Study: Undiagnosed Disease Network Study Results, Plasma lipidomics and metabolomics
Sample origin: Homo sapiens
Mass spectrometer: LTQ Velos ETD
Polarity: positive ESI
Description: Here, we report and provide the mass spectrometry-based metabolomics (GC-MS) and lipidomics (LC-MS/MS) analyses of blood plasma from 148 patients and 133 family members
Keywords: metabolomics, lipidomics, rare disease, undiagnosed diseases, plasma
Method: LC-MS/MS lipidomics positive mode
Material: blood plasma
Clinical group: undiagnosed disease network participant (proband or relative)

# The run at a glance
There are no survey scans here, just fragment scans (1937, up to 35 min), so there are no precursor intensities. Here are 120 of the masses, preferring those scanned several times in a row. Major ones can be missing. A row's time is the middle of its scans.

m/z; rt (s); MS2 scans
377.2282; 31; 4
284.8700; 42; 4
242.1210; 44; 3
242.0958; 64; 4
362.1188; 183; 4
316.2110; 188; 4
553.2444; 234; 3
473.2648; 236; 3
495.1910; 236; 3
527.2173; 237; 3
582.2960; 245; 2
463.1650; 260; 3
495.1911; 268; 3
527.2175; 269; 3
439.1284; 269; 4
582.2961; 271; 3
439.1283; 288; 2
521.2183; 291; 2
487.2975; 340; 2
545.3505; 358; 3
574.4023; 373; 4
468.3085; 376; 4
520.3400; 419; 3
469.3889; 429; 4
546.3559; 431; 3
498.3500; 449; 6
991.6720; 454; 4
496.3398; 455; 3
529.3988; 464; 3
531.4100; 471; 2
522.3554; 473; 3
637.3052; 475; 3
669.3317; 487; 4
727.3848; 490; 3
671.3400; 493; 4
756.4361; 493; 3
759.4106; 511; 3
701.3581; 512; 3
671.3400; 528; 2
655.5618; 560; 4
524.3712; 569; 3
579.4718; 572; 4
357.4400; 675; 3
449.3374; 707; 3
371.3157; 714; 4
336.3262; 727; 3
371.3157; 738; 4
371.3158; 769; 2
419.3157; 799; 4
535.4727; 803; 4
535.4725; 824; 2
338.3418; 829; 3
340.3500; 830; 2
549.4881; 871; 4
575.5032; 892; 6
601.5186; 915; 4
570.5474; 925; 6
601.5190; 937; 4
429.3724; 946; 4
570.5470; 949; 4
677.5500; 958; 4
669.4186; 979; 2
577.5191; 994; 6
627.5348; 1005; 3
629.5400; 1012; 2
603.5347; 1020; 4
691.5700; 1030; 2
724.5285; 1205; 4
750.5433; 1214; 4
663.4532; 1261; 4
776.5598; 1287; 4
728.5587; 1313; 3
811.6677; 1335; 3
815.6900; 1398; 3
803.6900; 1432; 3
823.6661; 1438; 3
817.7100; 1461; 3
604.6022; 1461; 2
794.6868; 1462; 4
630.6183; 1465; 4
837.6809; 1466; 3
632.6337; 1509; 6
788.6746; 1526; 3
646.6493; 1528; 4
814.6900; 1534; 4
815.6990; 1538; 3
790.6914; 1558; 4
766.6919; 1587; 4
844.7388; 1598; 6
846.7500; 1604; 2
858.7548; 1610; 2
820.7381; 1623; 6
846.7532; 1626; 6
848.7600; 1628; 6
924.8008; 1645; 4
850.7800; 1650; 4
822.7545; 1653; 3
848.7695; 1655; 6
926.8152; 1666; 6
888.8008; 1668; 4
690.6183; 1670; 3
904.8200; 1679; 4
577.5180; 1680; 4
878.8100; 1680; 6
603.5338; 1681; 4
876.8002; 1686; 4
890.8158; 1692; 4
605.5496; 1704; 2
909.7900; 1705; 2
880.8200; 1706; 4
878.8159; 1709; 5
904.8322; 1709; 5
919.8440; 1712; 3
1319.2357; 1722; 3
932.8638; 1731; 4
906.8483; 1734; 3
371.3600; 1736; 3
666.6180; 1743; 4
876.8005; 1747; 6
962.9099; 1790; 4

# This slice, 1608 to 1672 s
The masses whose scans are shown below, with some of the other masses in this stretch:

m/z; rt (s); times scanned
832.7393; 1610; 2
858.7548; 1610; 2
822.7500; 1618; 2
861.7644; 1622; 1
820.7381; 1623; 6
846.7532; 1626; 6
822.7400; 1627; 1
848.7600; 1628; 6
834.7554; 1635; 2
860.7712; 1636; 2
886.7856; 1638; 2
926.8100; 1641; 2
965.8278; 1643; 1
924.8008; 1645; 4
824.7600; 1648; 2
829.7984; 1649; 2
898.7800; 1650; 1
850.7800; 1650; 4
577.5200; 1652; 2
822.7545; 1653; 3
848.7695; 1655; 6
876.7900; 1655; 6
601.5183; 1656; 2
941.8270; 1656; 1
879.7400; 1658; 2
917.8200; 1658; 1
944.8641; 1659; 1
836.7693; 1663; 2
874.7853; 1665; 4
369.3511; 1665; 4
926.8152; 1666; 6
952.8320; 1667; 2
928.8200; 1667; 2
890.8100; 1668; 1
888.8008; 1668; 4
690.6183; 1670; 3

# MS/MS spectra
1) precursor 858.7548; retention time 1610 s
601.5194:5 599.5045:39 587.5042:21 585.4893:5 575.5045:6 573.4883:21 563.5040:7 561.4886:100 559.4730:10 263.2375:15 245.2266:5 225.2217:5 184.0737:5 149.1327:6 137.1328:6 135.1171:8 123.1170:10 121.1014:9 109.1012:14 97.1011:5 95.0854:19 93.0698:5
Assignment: Level 3: TG 51:4 | C54H96O6 | [M+NH4]+.
Peak assignments: 93.0698 C7H9+ | 95.0854 C7H11+ | 97.1011 C7H13+ | 109.1012 C8H13+ | 121.1014 C9H13+ | 123.1170 C9H15+ | 135.1171 C10H15+ | 137.1328 C10H17+ | 149.1327 C11H17+ | 225.2217 C15H29O+ | 245.2266 C18H29+ | 263.2375 C18H31O+ | 559.4730 C36H63O4+ | 561.4886 C36H65O4+ | 563.5040 C36H67O4+ | 573.4883 C37H65O4+ | 575.5045 C37H67O4+ | 585.4893 C38H65O4+ | 587.5042 C38H67O4+ | 599.5045 C39H67O4+ | 601.5194 C39H69O4+

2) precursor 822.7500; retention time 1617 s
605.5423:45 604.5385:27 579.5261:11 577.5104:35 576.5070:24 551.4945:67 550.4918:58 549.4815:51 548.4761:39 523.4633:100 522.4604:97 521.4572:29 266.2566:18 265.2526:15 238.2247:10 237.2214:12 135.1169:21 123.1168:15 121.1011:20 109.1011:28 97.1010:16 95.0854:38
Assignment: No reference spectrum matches. No formula scored well. Small ions: 135.1169 C10H15+, 123.1168 C9H15+, 121.1011 C9H13+, 109.1011 C8H13+, 97.1010 C7H13+, 95.0854 C7H11+.

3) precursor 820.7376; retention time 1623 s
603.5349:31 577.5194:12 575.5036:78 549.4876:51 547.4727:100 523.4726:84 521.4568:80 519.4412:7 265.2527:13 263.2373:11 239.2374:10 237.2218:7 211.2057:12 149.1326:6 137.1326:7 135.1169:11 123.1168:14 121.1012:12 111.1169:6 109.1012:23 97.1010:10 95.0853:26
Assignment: triacylglycerol; TG 48:2; C51H94O6; [M+NH4]+.
Peak assignments: 95.0853 C7H11+ | 97.1010 C7H13+ | 109.1012 C8H13+ | 111.1169 C8H15+ | 121.1012 C9H13+ | 123.1168 C9H15+ | 135.1169 C10H15+ | 137.1326 C10H17+ | 149.1326 C11H17+ | 211.2057 C14H27O+ | 237.2218 C16H29O+ | 239.2374 C16H31O+ | 263.2373 C18H31O+ | 265.2527 C18H33O+ | 519.4412 C33H59O4+ | 521.4568 C33H61O4+ | 523.4726 C33H63O4+ | 547.4727 C35H63O4+ | 549.4876 C35H65O4+ | 575.5036 C37H67O4+ | 577.5194 C37H69O4+ | 603.5349 C39H71O4+

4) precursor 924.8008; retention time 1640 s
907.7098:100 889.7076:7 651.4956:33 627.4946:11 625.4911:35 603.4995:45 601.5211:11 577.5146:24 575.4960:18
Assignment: Best ion formula, uncertain: C59H106NO6+. Some main peaks are unassigned, so the spectrum may be mixed.

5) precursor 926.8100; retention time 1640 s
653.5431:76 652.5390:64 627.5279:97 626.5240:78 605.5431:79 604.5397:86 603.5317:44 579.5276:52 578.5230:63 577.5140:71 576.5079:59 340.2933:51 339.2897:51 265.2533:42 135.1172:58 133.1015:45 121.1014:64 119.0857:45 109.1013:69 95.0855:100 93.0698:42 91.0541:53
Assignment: Composition C59H106NO6+; not identified further. What was isolated is the M+2 isotope of that ion.

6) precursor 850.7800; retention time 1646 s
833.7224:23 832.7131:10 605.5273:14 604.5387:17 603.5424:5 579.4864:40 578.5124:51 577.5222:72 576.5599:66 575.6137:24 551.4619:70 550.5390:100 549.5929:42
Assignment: Best ion formula, uncertain: C53H102NO6+. What was isolated is the M+2 isotope of that ion.

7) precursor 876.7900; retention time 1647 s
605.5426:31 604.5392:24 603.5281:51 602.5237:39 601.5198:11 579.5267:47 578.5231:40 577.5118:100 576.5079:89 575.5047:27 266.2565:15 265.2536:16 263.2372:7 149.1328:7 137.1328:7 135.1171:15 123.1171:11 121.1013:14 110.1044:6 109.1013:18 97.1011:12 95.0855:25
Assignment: Best ion formula, uncertain: C55H104NO6+. What was isolated is the M+2 isotope of that ion.

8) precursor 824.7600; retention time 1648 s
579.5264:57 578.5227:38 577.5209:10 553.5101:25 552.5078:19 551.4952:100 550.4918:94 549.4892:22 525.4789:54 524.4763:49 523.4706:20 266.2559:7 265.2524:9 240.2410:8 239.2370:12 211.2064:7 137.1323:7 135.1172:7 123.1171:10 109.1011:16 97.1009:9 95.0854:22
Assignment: Best ion formula, uncertain: C51H100NO6+. What was isolated is the M+2 isotope of that ion.

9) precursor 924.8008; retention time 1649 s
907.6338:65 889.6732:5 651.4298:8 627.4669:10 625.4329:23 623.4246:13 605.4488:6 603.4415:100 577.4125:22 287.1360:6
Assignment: Best ion formula, uncertain: C59H106NO6+. Some main peaks are unassigned, so the spectrum may be mixed.

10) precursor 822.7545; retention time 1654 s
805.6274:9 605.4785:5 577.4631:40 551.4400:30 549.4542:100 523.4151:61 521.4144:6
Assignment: Composition C51H100NO6+; not identified further. This scan alone may not settle the call. Some main peaks are unassigned, so the spectrum may be mixed.

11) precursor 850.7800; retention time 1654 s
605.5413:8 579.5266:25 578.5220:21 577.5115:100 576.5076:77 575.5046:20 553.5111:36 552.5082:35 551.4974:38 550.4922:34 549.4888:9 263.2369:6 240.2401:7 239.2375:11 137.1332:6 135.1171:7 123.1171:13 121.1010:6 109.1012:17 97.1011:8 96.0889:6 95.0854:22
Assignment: Composition C53H102NO6+; not identified further. What was isolated is the M+2 isotope of that ion.

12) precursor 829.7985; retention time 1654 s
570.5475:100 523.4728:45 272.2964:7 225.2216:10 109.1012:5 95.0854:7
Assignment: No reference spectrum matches. No formula scored well. Small ions: 109.1012 C8H13+, 95.0854 C7H11+.

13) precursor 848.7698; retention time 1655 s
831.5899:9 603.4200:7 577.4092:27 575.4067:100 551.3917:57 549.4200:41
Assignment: Best ion formula, uncertain: C53H102NO6+. This scan alone may not settle the call. Some main peaks are unassigned, so the spectrum may be mixed.

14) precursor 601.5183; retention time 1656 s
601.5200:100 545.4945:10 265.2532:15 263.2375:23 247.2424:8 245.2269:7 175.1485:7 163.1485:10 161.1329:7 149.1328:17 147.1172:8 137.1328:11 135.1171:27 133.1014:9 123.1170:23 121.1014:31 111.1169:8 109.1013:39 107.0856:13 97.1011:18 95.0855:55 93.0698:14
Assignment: Best ion formula, uncertain: C39H69O4+.
Peak assignments: 93.0698 C7H9+ | 95.0855 C7H11+ | 97.1011 C7H13+ | 107.0856 C8H11+ | 109.1013 C8H13+ | 111.1169 C8H15+ | 121.1014 C9H13+ | 123.1170 C9H15+ | 133.1014 C10H13+ | 135.1171 C10H15+ | 137.1328 C10H17+ | 147.1172 C11H15+ | 149.1328 C11H17+ | 161.1329 C12H17+ | 163.1485 C12H19+ | 175.1485 C13H19+ | 245.2269 C18H29+ | 247.2424 C18H31+ | 263.2375 C18H31O+ | 265.2532 C18H33O+ | 545.4945 C36H65O3+ (C3H4O lost) | 601.5200 precursor

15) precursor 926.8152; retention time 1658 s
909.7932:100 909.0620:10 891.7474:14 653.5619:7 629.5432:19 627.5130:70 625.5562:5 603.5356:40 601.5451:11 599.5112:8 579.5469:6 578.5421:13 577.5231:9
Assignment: Likely formula C59H104O6 ([M+NH4]+, ion C59H108NO6+). Class: Glycerolipids. This scan alone may not settle the call.
Peak assignments: 578.5421 C41H70O+• | 601.5451 C39H71NO3+• | 603.5356 C39H71O4+ | 625.5562 C42H73O3+ | 909.7932 C59H105O6+ (NH3 lost)

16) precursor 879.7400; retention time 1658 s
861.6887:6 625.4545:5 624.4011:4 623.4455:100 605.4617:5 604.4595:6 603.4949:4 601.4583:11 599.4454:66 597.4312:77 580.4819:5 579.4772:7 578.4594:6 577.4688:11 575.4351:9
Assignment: Composition C55H100NaO6+; not identified further. This scan alone may not settle the call. Some main peaks are unassigned, so the spectrum may be mixed.

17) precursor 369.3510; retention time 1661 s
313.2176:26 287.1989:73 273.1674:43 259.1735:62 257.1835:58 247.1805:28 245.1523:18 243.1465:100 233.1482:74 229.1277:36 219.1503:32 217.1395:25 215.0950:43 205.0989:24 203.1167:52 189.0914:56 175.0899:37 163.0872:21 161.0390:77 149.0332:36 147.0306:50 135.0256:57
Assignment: Composition C27H45+; not identified further. This scan alone may not settle the call. Some main peaks are unassigned, so the spectrum may be mixed.

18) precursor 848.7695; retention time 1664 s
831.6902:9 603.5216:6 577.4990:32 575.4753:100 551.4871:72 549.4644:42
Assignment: Composition C53H102NO6+; not identified further. This scan alone may not settle the call. Some main peaks are unassigned, so the spectrum may be mixed.

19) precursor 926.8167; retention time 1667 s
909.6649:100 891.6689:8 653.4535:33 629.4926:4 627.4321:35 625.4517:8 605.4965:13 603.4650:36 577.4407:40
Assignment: Best ion formula, uncertain: C59H108NO6+. This scan alone may not settle the call. Some main peaks are unassigned, so the spectrum may be mixed.

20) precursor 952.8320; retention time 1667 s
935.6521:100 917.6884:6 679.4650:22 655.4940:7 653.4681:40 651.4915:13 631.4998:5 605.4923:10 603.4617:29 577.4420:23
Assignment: Best ion formula, uncertain: C61H110NO6+. This scan alone may not settle the call. Some main peaks are unassigned, so the spectrum may be mixed.

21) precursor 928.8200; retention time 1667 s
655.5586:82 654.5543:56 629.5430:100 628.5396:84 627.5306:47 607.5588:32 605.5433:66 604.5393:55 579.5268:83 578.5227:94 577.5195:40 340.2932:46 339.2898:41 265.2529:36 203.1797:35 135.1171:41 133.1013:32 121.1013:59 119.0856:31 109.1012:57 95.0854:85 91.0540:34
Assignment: Composition C59H108NO6+; not identified further. What was isolated is the M+2 isotope of that ion.

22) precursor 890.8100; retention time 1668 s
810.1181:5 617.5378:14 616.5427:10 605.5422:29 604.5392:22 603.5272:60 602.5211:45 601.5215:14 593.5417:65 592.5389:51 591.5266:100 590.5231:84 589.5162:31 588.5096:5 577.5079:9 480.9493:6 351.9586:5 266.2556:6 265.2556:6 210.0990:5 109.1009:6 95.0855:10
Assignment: Composition C56H106NO6+; not identified further. What was isolated is the M+2 isotope of that ion.

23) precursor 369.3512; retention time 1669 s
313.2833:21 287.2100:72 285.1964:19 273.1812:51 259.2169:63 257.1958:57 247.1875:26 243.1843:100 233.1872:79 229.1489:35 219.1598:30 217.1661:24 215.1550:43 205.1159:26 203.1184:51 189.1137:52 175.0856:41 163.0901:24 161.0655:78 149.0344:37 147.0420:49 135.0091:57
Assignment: Composition C27H45+; not identified further. This scan alone may not settle the call. Some main peaks are unassigned, so the spectrum may be mixed.

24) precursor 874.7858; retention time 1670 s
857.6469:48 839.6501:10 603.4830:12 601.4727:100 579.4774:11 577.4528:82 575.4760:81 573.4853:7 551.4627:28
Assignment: Composition C55H104NO6+; not identified further. This scan alone may not settle the call. Some main peaks are unassigned, so the spectrum may be mixed.

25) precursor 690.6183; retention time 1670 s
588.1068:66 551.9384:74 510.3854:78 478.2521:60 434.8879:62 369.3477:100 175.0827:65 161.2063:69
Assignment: Best ion formula, uncertain: C47H80NO2+.

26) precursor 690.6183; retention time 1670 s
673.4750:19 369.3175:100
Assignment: Best ion formula, uncertain: C47H80NO2+. This scan alone may not settle the call.

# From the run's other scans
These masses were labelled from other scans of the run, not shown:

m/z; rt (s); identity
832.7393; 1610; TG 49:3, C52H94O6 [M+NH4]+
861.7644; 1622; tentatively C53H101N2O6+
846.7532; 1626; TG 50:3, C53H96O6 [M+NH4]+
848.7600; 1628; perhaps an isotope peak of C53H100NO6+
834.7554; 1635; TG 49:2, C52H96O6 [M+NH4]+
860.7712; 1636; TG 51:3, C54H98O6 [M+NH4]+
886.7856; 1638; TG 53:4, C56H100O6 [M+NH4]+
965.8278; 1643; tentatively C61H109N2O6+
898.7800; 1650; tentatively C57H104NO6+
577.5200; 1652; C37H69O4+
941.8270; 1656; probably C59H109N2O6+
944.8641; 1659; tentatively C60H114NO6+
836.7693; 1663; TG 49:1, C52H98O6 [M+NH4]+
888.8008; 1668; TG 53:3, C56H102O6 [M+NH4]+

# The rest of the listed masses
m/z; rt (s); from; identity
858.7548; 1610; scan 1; TG 51:4, C54H96O6 [M+NH4]+
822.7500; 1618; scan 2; not assigned
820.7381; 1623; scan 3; TG 48:2, C51H94O6 [M+NH4]+
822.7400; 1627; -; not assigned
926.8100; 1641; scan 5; perhaps an isotope peak of C59H106NO6+
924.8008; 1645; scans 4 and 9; tentatively C59H106NO6+ (the spectrum may be mixed)
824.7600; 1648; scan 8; perhaps an isotope peak of C51H100NO6+
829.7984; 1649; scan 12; not assigned
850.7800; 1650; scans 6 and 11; perhaps an isotope peak of C53H102NO6+
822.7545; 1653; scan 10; probably C51H100NO6+ (the spectrum may be mixed)
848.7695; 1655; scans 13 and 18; tentatively C53H102NO6+ (the spectrum may be mixed)
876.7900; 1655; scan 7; perhaps an isotope peak of C55H104NO6+
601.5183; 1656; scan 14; tentatively C39H69O4+
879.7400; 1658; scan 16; probably C55H100NaO6+ (the spectrum may be mixed)
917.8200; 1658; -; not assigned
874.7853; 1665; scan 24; probably C55H104NO6+ (the spectrum may be mixed)
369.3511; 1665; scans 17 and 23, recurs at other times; probably C27H45+ (the spectrum may be mixed) (perhaps background, or a peak's tail)
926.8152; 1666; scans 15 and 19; probably C59H104O6 [M+NH4]+
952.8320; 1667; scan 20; tentatively C61H110NO6+ (the spectrum may be mixed)
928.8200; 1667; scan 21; perhaps an isotope peak of C59H108NO6+
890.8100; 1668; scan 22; perhaps an isotope peak of C56H106NO6+
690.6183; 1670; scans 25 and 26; tentatively C47H80NO2+